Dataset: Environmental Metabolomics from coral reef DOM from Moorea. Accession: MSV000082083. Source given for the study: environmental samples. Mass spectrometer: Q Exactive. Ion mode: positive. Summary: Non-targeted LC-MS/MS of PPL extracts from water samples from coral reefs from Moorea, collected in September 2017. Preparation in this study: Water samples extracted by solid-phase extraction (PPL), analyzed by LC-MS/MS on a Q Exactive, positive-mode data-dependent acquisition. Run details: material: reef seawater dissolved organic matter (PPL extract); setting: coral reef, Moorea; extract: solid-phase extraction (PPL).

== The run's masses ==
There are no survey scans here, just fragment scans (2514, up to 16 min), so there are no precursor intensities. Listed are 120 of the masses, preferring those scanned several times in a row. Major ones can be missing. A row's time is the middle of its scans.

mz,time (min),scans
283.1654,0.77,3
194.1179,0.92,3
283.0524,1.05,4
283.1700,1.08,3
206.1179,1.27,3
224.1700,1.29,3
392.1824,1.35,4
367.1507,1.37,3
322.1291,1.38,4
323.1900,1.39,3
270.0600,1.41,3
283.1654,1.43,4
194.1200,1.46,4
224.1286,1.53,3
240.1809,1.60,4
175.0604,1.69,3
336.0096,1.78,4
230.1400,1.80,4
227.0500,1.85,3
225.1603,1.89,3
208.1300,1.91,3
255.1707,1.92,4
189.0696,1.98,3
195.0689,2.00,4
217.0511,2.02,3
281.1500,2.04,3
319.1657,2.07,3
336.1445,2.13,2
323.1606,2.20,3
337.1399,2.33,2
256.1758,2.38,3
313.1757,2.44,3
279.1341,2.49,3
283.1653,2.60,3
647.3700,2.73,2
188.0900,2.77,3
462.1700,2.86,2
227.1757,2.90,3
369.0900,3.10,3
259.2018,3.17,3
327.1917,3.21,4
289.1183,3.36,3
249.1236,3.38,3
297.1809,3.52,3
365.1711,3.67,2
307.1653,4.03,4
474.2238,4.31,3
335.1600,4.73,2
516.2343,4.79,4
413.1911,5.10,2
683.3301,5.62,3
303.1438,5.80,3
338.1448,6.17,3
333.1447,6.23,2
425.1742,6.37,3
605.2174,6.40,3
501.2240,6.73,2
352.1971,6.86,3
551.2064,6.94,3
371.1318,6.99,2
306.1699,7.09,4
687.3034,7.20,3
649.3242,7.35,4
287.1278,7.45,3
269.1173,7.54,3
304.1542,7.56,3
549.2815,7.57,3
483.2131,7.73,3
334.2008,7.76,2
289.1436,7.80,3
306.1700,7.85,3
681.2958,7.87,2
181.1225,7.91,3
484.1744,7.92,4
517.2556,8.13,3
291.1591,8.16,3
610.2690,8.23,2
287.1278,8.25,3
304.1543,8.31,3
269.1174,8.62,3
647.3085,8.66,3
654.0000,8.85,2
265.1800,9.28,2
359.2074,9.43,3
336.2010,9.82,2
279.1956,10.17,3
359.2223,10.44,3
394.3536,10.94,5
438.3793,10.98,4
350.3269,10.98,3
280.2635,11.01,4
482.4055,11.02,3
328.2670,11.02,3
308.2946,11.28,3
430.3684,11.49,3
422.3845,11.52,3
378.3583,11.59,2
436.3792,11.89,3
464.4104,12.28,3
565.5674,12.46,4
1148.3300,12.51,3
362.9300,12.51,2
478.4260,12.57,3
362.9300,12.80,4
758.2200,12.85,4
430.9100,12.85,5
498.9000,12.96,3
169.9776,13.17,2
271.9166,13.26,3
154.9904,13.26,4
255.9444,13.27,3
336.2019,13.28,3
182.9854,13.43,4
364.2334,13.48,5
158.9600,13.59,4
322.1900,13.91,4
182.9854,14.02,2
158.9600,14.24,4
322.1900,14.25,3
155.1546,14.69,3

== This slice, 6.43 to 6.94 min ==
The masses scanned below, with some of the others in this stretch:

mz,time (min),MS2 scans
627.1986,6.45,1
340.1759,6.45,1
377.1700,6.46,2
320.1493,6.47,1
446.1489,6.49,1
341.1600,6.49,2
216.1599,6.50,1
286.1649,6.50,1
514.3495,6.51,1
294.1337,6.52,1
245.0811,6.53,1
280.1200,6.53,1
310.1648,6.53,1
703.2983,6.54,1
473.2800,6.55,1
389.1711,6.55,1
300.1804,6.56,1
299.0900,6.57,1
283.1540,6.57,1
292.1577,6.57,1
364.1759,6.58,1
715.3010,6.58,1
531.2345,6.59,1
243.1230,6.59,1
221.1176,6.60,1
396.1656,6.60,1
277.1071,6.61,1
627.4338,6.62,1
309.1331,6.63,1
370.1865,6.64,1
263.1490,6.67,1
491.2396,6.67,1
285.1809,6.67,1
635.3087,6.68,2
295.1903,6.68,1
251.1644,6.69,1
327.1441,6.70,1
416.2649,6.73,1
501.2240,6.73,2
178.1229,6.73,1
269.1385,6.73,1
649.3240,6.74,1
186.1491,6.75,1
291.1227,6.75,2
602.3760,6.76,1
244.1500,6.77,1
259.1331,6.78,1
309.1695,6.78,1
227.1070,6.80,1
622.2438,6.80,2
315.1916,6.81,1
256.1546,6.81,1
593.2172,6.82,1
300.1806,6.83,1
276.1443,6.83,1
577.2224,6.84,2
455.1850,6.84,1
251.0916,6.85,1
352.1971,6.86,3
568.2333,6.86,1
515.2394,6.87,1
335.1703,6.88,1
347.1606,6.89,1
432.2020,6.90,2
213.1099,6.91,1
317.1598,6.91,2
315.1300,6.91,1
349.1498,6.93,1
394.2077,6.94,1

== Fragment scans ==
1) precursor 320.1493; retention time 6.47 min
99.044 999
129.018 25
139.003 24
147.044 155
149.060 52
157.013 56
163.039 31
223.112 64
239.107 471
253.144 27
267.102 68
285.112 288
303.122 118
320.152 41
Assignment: Best ion formula, uncertain: C17H22NO5+.
Peak assignments: 99.044: C5H7O2+; 147.044: C9H7O2+; 149.060: C9H9O2+; 157.013: C6H5O5+; 223.112: C16H15O+; 239.107: C16H15O2+; 267.102: C17H15O3+ loss of 2 H2O + NH3; 285.112: C17H17O4+ loss of H2O + NH3; 303.122: C17H19O5+ loss of NH3; 320.152: precursor

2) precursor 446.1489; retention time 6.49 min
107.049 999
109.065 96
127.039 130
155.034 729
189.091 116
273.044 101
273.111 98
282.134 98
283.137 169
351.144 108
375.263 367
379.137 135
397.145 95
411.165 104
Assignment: By mass alone: 155.034 C7H7O4+, 127.039 C6H7O3+, 109.065 C7H9O+, 107.049 C7H7O+.

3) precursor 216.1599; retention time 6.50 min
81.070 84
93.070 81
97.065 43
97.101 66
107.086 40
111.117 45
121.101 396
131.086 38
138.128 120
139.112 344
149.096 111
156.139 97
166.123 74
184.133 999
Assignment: C11H22NO3+; most likely C11H21NO3 as [M+H]+. No structure assigned. Likely class: Fatty Acyls.
Peak assignments: 81.070: C6H9+; 93.070: C7H9+; 97.065: C6H9O+; 97.101: C7H13+; 107.086: C8H11+; 111.117: C8H15+; 121.101: C9H13+; 138.128: C9H16N+ loss of C2H6O3; 139.112: C9H15O+ loss of C2H7NO2; 149.096: C10H13O+; 156.139: C9H18NO+ loss of C2H4O2; 166.123: C10H16NO+; 184.133: C10H18NO2+ loss of CH4O

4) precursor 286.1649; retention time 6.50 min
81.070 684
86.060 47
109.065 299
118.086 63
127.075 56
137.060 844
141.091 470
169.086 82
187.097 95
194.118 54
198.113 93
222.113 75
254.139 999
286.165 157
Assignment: C14H24NO5+; most likely C14H23NO5 as [M+H]+. No structure assigned.
Peak assignments: 81.070: C6H9+; 86.060: C4H8NO+; 109.065: C7H9O+; 118.086: C5H12NO2+; 127.075: C7H11O2+; 137.060: C8H9O2+; 141.091: C8H13O2+; 169.086: C9H13O3+; 187.097: C9H15O4+ loss of C5H9NO; 194.118: C11H16NO2+ loss of C3H8O3; 198.113: C10H16NO3+ loss of C4H8O2; 222.113: C12H16NO3+; 254.139: C13H20NO4+ loss of CH4O; 286.165: precursor

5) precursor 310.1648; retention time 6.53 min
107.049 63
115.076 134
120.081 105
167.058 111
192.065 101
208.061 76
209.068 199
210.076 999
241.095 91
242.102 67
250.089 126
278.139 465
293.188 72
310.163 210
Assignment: Best ion formula, uncertain: C16H24NO5+.
Peak assignments: 107.049: C7H7O+; 115.076: C6H11O2+; 120.081: C8H10N+; 167.058: C8H9NO3+•; 192.065: C10H10NO3+; 208.061: C10H10NO4+; 209.068: C10H11NO4+•; 210.076: C10H12NO4+; 242.102: C11H16NO5+ loss of C5H8; 278.139: C15H20NO4+ loss of CH4O; 310.163: precursor

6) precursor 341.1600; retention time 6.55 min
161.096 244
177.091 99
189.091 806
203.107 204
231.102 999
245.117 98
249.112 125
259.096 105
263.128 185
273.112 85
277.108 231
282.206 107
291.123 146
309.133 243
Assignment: C17H25O7+; most likely C17H24O7 as [M+H]+. No structure assigned.
Peak assignments: 161.096: C11H13O+; 177.091: C11H13O2+; 189.091: C12H13O2+; 203.107: C13H15O2+; 231.102: C14H15O3+; 245.117: C15H17O3+; 249.112: C14H17O4+ loss of C3H8O3; 259.096: C15H15O4+; 263.128: C15H19O4+ loss of C2H6O3; 273.112: C16H17O4+; 277.108: C15H17O5+; 291.123: C16H19O5+; 309.133: C16H21O6+ loss of CH4O

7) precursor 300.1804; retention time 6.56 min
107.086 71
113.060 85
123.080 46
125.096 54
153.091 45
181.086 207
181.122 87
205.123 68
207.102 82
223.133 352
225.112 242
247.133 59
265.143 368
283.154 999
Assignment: C15H26NO5+; most likely C15H22O5 as [M+NH4]+. No structure assigned.
Peak assignments: 107.086: C8H11+; 113.060: C6H9O2+; 123.080: C8H11O+; 125.096: C8H13O+; 153.091: C9H13O2+; 181.086: C10H13O3+; 181.122: C11H17O2+; 205.123: C13H17O2+; 207.102: C12H15O3+; 223.133: C13H19O3+ loss of C2H7NO2; 225.112: C12H17O4+ loss of C3H9NO; 247.133: C15H19O3+ loss of 2 H2O + NH3; 265.143: C15H21O4+ loss of H2O + NH3; 283.154: C15H23O5+ loss of NH3

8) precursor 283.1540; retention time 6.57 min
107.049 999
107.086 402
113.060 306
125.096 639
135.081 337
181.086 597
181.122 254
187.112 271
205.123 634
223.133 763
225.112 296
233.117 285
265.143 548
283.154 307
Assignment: Elutes with scan 7, and the two masses fit one molecule, C15H22O5, as [M+NH4]+ there and [M+H]+ here. The ion is then C15H23O5+.
Peak assignments: 107.049: C7H7O+; 107.086: C8H11+; 113.060: C6H9O2+; 125.096: C8H13O+; 135.081: C9H11O+; 181.086: C10H13O3+; 181.122: C11H17O2+; 187.112: C13H15O+; 205.123: C13H17O2+ loss of C2H6O3; 223.133: C13H19O3+ loss of C2H4O2; 225.112: C12H17O4+ loss of C3H6O; 233.117: C14H17O3+; 265.143: C15H21O4+ loss of H2O; 283.154: precursor

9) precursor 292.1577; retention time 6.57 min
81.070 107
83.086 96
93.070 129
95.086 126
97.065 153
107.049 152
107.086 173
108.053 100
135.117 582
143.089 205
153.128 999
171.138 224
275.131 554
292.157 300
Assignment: Ion formula C13H26NO4S+; adduct and structure open. Likely class: Carboxylic acids and derivatives.
Peak assignments: 81.070: C6H9+; 83.086: C6H11+; 93.070: C7H9+; 95.086: C7H11+; 97.065: C6H9O+; 107.049: C7H7O+; 107.086: C8H11+; 135.117: C10H15+; 143.089: C8H15S+; 153.128: C10H17O+; 171.138: C10H19O2+; 275.131: C13H23O4S+ loss of NH3; 292.157: precursor

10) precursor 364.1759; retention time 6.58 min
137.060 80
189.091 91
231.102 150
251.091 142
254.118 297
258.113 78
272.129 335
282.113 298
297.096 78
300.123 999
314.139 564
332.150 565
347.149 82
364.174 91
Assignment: Ion formula C19H26NO6+; adduct and structure open.
Peak assignments: 137.060: C8H9O2+; 189.091: C12H13O2+; 231.102: C14H15O3+; 251.091: C13H15O5+; 254.118: C16H16NO2+; 258.113: C15H16NO3+; 272.129: C16H18NO3+ loss of C3H8O3; 282.113: C17H16NO3+; 300.123: C17H18NO4+; 314.139: C18H20NO4+; 332.150: C18H22NO5+ loss of CH4O; 347.149: C19H23O6+ loss of NH3; 364.174: precursor

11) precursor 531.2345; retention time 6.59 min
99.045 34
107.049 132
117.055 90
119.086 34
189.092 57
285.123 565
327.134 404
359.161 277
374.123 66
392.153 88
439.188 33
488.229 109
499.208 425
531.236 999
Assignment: Best ion formula, uncertain: C27H35N2O9+.
Peak assignments: 99.045: C5H7O2+; 107.049: C7H7O+; 117.055: C5H9O3+; 119.086: C9H11+; 189.092: C12H13O2+; 285.123: C16H17N2O3+; 327.134: C18H19N2O4+; 359.161: C19H23N2O5+; 374.123: C19H20NO7+; 439.188: C24H27N2O6+ loss of C3H8O3; 488.229: C26H34NO8+ loss of HNCO; 499.208: C26H31N2O8+ loss of CH4O; 531.236: precursor

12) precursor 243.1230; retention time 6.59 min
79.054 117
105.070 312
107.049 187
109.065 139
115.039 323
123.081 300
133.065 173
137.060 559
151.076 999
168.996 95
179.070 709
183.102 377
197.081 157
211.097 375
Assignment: C12H19O5+; most likely C12H18O5 as [M+H]+. No structure assigned.
Peak assignments: 79.054: C6H7+; 105.070: C8H9+; 107.049: C7H7O+; 109.065: C7H9O+; 115.039: C5H7O3+; 123.081: C8H11O+; 133.065: C9H9O+; 137.060: C8H9O2+; 151.076: C9H11O2+ loss of C3H8O3; 179.070: C10H11O3+; 183.102: C10H15O3+ loss of C2H4O2; 197.081: C10H13O4+ loss of C2H6O; 211.097: C11H15O4+ loss of CH4O

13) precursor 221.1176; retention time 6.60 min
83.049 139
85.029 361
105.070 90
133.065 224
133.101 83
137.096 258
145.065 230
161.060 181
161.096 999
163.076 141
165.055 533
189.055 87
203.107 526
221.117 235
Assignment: Ion formula C13H17O3+; adduct and structure open.
Peak assignments: 83.049: C5H7O+; 85.029: C4H5O2+; 105.070: C8H9+; 133.065: C9H9O+ loss of C4H8O2; 133.101: C10H13+ loss of C3H4O3; 137.096: C9H13O+ loss of C4H4O2; 145.065: C10H9O+ loss of C3H8O2; 161.060: C10H9O2+ loss of C3H8O; 161.096: C11H13O+ loss of C2H4O2; 163.076: C10H11O2+ loss of C3H6O; 165.055: C9H9O3+ loss of C4H8; 203.107: C13H15O2+ loss of H2O; 221.117: precursor

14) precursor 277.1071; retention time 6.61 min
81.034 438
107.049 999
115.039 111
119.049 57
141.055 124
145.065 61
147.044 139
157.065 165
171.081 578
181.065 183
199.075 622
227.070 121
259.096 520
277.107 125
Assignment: Ion formula C15H17O5+; adduct and structure open.
Peak assignments: 81.034: C5H5O+; 107.049: C7H7O+; 115.039: C5H7O3+; 119.049: C8H7O+; 141.055: C7H9O3+; 145.065: C10H9O+; 147.044: C9H7O2+; 157.065: C11H9O+; 171.081: C12H11O+; 181.065: C13H9O+; 199.075: C13H11O2+ loss of C2H6O3; 227.070: C14H11O3+; 259.096: C15H15O4+ loss of H2O; 277.107: precursor

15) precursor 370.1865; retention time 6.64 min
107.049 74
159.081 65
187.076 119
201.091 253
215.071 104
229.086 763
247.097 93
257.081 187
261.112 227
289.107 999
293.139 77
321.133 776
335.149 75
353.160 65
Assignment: C18H28NO7+; most likely C18H24O7 as [M+NH4]+. No structure assigned.
Peak assignments: 107.049: C7H7O+; 159.081: C11H11O+; 187.076: C12H11O2+; 201.091: C13H13O2+; 257.081: C15H13O4+; 261.112: C15H17O4+; 289.107: C16H17O5+; 293.139: C16H21O5+ loss of C2H7NO2; 321.133: C17H21O6+; 335.149: C18H23O6+ loss of H2O + NH3; 353.160: C18H25O7+ loss of NH3

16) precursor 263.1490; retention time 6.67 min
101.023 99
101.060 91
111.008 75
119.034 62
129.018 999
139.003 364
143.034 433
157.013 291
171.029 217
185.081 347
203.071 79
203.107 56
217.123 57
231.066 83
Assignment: C12H23O6+; most likely C12H22O6 as [M+H]+. No structure assigned.
Peak assignments: 101.023: C4H5O3+; 101.060: C5H9O2+; 111.008: C5H3O3+; 119.034: C4H7O4+; 129.018: C5H5O4+; 143.034: C6H7O4+; 185.081: C9H13O4+

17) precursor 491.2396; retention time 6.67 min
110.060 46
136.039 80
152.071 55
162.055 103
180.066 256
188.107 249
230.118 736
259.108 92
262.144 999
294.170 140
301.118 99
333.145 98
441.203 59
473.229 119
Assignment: C25H35N2O8+; most likely C25H34N2O8 as [M+H]+. No structure assigned.
Peak assignments: 110.060: C6H8NO+; 136.039: C7H6NO2+; 152.071: C8H10NO2+; 162.055: C9H8NO2+; 180.066: C9H10NO3+; 188.107: C12H14NO+; 230.118: C14H16NO2+; 259.108: C14H15N2O3+; 262.144: C15H20NO3+; 294.170: C16H24NO4+; 301.118: C16H17N2O4+; 333.145: C17H21N2O5+; 441.203: C24H29N2O6+; 473.229: C25H33N2O7+ loss of H2O

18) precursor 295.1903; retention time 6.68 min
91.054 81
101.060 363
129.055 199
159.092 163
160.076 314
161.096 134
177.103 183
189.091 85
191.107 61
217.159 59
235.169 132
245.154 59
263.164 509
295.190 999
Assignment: Ion formula C17H27O4+; adduct and structure open.
Peak assignments: 91.054: C7H7+; 101.060: C5H9O2+; 129.055: C6H9O3+; 161.096: C11H13O+; 191.107: C12H15O2+; 217.159: C15H21O+ loss of C2H6O3; 235.169: C15H23O2+ loss of C2H4O2; 245.154: C16H21O2+; 263.164: C16H23O3+ loss of CH4O; 295.190: precursor

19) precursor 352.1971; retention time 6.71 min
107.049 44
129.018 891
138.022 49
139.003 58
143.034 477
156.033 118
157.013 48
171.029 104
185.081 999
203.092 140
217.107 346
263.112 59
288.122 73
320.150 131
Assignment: C15H30NO8+; most likely C15H26O8 as [M+NH4]+. No structure assigned. Likely class: Carboxylic acids and derivatives.
Peak assignments: 107.049: C7H7O+; 129.018: C5H5O4+; 143.034: C6H7O4+; 157.013: C6H5O5+; 171.029: C7H7O5+; 185.081: C9H13O4+; 203.092: C9H15O5+; 217.107: C10H17O5+; 263.112: C11H19O7+ loss of C4H11NO

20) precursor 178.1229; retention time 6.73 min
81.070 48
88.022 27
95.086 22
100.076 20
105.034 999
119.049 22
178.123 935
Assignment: Ion formula C11H16NO+; adduct and structure open.
Peak assignments: 81.070: C6H9+ loss of C5H7NO; 105.034: C7H5O+ loss of C4H11N; 178.123: precursor

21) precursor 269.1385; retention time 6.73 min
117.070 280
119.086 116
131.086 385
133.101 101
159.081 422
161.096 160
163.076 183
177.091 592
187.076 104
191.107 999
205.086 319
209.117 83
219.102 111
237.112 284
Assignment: C14H21O5+; most likely C14H20O5 as [M+H]+. No structure assigned.
Peak assignments: 117.070: C9H9+; 119.086: C9H11+; 131.086: C10H11+; 133.101: C10H13+; 159.081: C11H11O+; 161.096: C11H13O+; 163.076: C10H11O2+; 177.091: C11H13O2+ loss of C3H8O3; 187.076: C12H11O2+; 191.107: C12H15O2+ loss of C2H6O3; 205.086: C12H13O3+; 209.117: C12H17O3+ loss of C2H4O2; 219.102: C13H15O3+; 237.112: C13H17O4+ loss of CH4O

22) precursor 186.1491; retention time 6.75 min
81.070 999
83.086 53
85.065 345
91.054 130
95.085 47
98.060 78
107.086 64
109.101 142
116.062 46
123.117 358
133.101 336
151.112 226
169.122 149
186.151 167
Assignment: Ion formula C10H20NO2+; adduct and structure open.
Peak assignments: 81.070: C6H9+; 83.086: C6H11+; 85.065: C5H9O+; 91.054: C7H7+; 95.085: C7H11+ loss of C3H9NO2; 98.060: C5H8NO+ loss of C5H12O; 107.086: C8H11+; 109.101: C8H13+ loss of C2H7NO2; 123.117: C9H15+ loss of CH5NO2; 133.101: C10H13+ loss of 2 H2O + NH3; 151.112: C10H15O+ loss of H2O + NH3; 169.122: C10H17O2+ loss of NH3; 186.151: precursor

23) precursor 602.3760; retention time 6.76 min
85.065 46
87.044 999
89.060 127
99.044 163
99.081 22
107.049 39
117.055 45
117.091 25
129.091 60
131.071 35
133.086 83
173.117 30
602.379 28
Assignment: C27H56NO13+; most likely C27H52O13 as [M+NH4]+. No structure assigned.
Possible structures for C27H52O13 [M+NH4]+ (probability): 0.16 C=CCOCCOCCOCCOCCOCCOCCOCCOCCOCCOCCOCCOC(C)=O; 0.08 C#CCOCCOCCOCCOCCOCCOCCOCCOCCOCCOCCOCCOCCO; 0.05 C=CCOCCOCCOCCOCCOCCOCCOCCOCCOCCOCCOCCC(=O)OC; 0.71 something else
Peak assignments: 85.065: C5H9O+; 87.044: C4H7O2+; 89.060: C4H9O2+; 99.044: C5H7O2+; 117.055: C5H9O3+; 129.091: C7H13O2+; 133.086: C6H13O3+; 602.379: precursor

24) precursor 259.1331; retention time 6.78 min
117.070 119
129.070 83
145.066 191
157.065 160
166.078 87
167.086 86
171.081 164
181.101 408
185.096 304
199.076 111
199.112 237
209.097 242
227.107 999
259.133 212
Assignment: Ion formula C16H19O3+; adduct and structure open.
Peak assignments: 117.070: C9H9+; 129.070: C10H9+; 145.066: C10H9O+; 157.065: C11H9O+; 167.086: C13H11+ loss of C3H8O3; 171.081: C12H11O+ loss of C4H8O2; 181.101: C14H13+ loss of C2H6O3; 185.096: C13H13O+ loss of C3H6O2; 199.076: C13H11O2+ loss of C3H8O; 199.112: C14H15O+ loss of C2H4O2; 209.097: C15H13O+; 227.107: C15H15O2+ loss of CH4O; 259.133: precursor

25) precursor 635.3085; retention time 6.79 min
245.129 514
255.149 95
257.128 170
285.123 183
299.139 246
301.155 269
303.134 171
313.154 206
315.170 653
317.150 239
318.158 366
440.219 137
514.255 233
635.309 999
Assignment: Ion formula C34H43N4O8+; adduct and structure open. Likely class: Tetrapyrroles and derivatives.
Peak assignments: 245.129: C14H17N2O2+; 255.149: C16H19N2O+; 257.128: C15H17N2O2+; 285.123: C16H17N2O3+; 299.139: C17H19N2O3+; 301.155: C17H21N2O3+; 303.134: C16H19N2O4+; 313.154: C18H21N2O3+; 315.170: C18H23N2O3+; 317.150: C17H21N2O4+; 318.158: C17H22N2O4+•; 440.219: C24H30N3O5+; 514.255: C27H36N3O7+; 635.309: precursor

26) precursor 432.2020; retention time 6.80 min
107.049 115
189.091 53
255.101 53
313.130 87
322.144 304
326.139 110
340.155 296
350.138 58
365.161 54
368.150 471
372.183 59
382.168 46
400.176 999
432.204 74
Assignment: Ion formula C23H30NO7+; adduct and structure open.
Peak assignments: 107.049: C7H7O+; 189.091: C12H13O2+; 255.101: C16H15O3+; 322.144: C20H20NO3+; 326.139: C19H20NO4+; 340.155: C20H22NO4+ loss of C3H8O3; 350.138: C21H20NO4+; 365.161: C19H25O7+ loss of C4H5N; 368.150: C21H22NO5+; 400.176: C22H26NO6+ loss of CH4O; 432.204: precursor

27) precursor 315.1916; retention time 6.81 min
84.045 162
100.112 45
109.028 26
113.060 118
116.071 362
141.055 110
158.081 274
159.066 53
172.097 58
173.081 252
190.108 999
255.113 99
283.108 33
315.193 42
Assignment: C15H27N2O5+; most likely C15H26N2O5 as [M+H]+. No structure assigned.
Peak assignments: 84.045: C4H6NO+; 100.112: C6H14N+; 113.060: C6H9O2+; 116.071: C5H10NO2+; 141.055: C7H9O3+; 158.081: C7H12NO3+; 159.066: C7H11O4+; 172.097: C8H14NO3+; 173.081: C8H13O4+; 190.108: C8H16NO4+; 315.193: precursor

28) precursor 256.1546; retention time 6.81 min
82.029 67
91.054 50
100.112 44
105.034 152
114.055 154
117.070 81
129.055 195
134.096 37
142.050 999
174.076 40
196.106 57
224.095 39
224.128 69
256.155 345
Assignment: C13H22NO4+; most likely C13H21NO4 as [M+H]+. No structure assigned.
Peak assignments: 82.029: C4H4NO+; 91.054: C7H7+; 100.112: C6H14N+; 105.034: C7H5O+; 114.055: C5H8NO2+; 117.070: C9H9+; 129.055: C6H9O3+; 142.050: C6H8NO3+; 224.128: C12H18NO3+ loss of CH4O; 256.155: precursor

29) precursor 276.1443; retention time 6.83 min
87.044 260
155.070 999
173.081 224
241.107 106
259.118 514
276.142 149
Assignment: Ion formula C12H22NO6+; adduct and structure open.
Peak assignments: 87.044: C4H7O2+; 155.070: C8H11O3+; 173.081: C8H13O4+; 241.107: C12H17O5+ loss of H2O + NH3; 259.118: C12H19O6+ loss of NH3; 276.142: precursor

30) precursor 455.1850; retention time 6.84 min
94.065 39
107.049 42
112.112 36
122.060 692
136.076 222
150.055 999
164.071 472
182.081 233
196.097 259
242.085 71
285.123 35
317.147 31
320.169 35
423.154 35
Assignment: Candidate ion formulas, none certain: C21H31N2O7S+ 0.55. Assuming C21H31N2O7S+: fragments: 242.085 C11H16NO3S+, 196.097 C10H14NO3+, 182.081 C9H12NO3+, 164.071 C9H10NO2+, 150.055 C8H8NO2+, 136.076 C8H10NO+, 122.060 C7H8NO+, 107.049 C7H7O+.

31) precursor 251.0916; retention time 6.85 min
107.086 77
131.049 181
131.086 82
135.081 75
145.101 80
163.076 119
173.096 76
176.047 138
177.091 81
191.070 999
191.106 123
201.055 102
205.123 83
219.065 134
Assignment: C13H15O5+; most likely C13H14O5 as [M+H]+. No structure assigned.
Peak assignments: 107.086: C8H11+; 131.049: C9H7O+; 131.086: C10H11+; 135.081: C9H11O+; 145.101: C11H13+; 163.076: C10H11O2+ loss of C3H4O3; 173.096: C12H13O+ loss of CH2O4; 176.047: C10H8O3+•; 177.091: C11H13O2+ loss of C2H2O3; 191.070: C11H11O3+ loss of C2H4O2; 201.055: C12H9O3+; 219.065: C12H11O4+ loss of CH4O

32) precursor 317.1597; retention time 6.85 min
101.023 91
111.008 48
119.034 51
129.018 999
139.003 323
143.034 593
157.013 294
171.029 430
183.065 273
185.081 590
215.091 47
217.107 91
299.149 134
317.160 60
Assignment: Elutes with scan 19, and the two masses fit one molecule, C15H26O8, as [M+NH4]+ there and [M+H-H2O]+ here. That would make the ion C15H25O7+.
Peak assignments: 101.023: C4H5O3+; 111.008: C5H3O3+; 119.034: C4H7O4+; 129.018: C5H5O4+; 143.034: C6H7O4+; 157.013: C6H5O5+; 171.029: C7H7O5+; 183.065: C9H11O4+; 185.081: C9H13O4+; 215.091: C10H15O5+; 217.107: C10H17O5+; 299.149: C15H23O6+ loss of H2O; 317.160: precursor

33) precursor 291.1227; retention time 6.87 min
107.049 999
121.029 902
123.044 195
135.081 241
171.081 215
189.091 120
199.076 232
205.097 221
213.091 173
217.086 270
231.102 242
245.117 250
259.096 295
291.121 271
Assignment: C16H19O5+; most likely C16H18O5 as [M+H]+. No structure assigned.
Peak assignments: 107.049: C7H7O+; 121.029: C7H5O2+; 123.044: C7H7O2+; 135.081: C9H11O+; 171.081: C12H11O+; 189.091: C12H13O2+; 199.076: C13H11O2+ loss of C3H8O3; 213.091: C14H13O2+ loss of C2H6O3; 217.086: C13H13O3+ loss of C3H6O2; 231.102: C14H15O3+ loss of C2H4O2; 245.117: C15H17O3+ loss of CH2O2; 259.096: C15H15O4+ loss of CH4O; 291.121: precursor

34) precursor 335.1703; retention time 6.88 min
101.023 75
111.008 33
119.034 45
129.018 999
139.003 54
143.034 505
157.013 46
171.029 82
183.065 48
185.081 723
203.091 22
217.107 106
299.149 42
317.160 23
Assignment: Elutes with scan 19, and the two masses fit one molecule, C15H26O8, as [M+NH4]+ there and [M+H]+ here. That would make the ion C15H27O8+.
Peak assignments: 101.023: C4H5O3+; 119.034: C4H7O4+; 129.018: C5H5O4+; 143.034: C6H7O4+; 157.013: C6H5O5+; 171.029: C7H7O5+; 183.065: C9H11O4+; 185.081: C9H13O4+; 217.107: C10H17O5+; 299.149: C15H23O6+ loss of 2 H2O

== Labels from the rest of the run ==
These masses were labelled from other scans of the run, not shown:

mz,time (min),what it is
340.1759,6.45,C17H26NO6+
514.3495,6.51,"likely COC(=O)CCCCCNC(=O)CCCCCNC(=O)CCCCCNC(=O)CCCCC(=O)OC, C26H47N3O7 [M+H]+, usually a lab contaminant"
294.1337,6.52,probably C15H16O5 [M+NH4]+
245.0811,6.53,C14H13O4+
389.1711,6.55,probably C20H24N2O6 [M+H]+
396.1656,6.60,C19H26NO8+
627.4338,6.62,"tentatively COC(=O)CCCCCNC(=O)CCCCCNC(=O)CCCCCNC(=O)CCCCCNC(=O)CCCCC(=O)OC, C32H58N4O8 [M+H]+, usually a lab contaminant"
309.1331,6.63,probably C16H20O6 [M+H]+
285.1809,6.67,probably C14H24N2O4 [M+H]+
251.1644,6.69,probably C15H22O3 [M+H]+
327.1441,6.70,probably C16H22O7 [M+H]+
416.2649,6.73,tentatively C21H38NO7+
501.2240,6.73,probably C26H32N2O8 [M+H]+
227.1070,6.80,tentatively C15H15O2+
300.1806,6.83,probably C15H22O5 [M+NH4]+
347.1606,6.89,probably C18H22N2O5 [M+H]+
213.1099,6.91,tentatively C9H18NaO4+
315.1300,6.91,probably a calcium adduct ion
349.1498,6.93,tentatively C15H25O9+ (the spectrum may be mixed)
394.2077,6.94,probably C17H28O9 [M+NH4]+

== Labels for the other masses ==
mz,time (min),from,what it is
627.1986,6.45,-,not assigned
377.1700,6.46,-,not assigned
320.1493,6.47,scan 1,tentatively C17H22NO5+
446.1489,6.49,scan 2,not assigned
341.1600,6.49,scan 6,probably C17H24O7 [M+H]+
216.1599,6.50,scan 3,probably C11H21NO3 [M+H]+
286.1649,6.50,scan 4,probably C14H23NO5 [M+H]+
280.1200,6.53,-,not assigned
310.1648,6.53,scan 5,tentatively C16H24NO5+
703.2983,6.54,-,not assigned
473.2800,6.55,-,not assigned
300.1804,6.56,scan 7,probably C15H22O5 [M+NH4]+
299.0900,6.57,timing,probably [M+Na]+ of the molecule that gives 294.1337 (C15H16O5)
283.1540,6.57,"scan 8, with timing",probably [M+H]+ of the molecule that gives 300.1804 (C15H22O5)
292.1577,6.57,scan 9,C13H26NO4S+
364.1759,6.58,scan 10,C19H26NO6+
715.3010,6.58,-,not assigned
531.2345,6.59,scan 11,tentatively C27H35N2O9+
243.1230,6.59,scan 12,probably C12H18O5 [M+H]+
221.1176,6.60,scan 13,C13H17O3+
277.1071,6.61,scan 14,C15H17O5+
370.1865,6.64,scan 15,probably C18H24O7 [M+NH4]+
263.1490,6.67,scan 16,probably C12H22O6 [M+H]+
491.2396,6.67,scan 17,probably C25H34N2O8 [M+H]+
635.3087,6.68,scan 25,C34H43N4O8+
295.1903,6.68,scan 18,C17H27O4+
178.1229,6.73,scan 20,C11H16NO+
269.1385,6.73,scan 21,probably C14H20O5 [M+H]+
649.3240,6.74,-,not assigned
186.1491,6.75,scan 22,C10H20NO2+
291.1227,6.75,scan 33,probably C16H18O5 [M+H]+
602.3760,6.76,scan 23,probably C27H52O13 [M+NH4]+
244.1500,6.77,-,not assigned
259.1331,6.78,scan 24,C16H19O3+
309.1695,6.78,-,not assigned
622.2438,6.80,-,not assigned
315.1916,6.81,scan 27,probably C15H26N2O5 [M+H]+
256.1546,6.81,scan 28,probably C13H21NO4 [M+H]+
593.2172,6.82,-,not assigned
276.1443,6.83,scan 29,C12H22NO6+
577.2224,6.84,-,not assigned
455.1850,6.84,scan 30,not assigned
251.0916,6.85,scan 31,probably C13H14O5 [M+H]+
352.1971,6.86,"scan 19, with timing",probably [M+NH4]+ of the molecule that gives 335.1703 (C15H26O8)
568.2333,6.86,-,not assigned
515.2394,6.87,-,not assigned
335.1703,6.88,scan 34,probably C15H26O8 [M+H]+
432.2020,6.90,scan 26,C23H30NO7+
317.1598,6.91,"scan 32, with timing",probably [M+H-H2O]+ of the molecule that gives 335.1703 (C15H26O8)

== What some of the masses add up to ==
- At 6.52 min, 2 masses probably come from one molecule, C15H16O5: 294.1337 [M+NH4]+ and 299.0900 [M+Na]+.
- At 6.56 min, 2 masses probably come from one molecule, C15H22O5: 300.1804 [M+NH4]+ and 283.1540 [M+H]+.
- At 6.88 min, 3 masses probably come from one molecule, C15H26O8: 335.1703 [M+H]+, 352.1971 [M+NH4]+ and 317.1598 [M+H-H2O]+.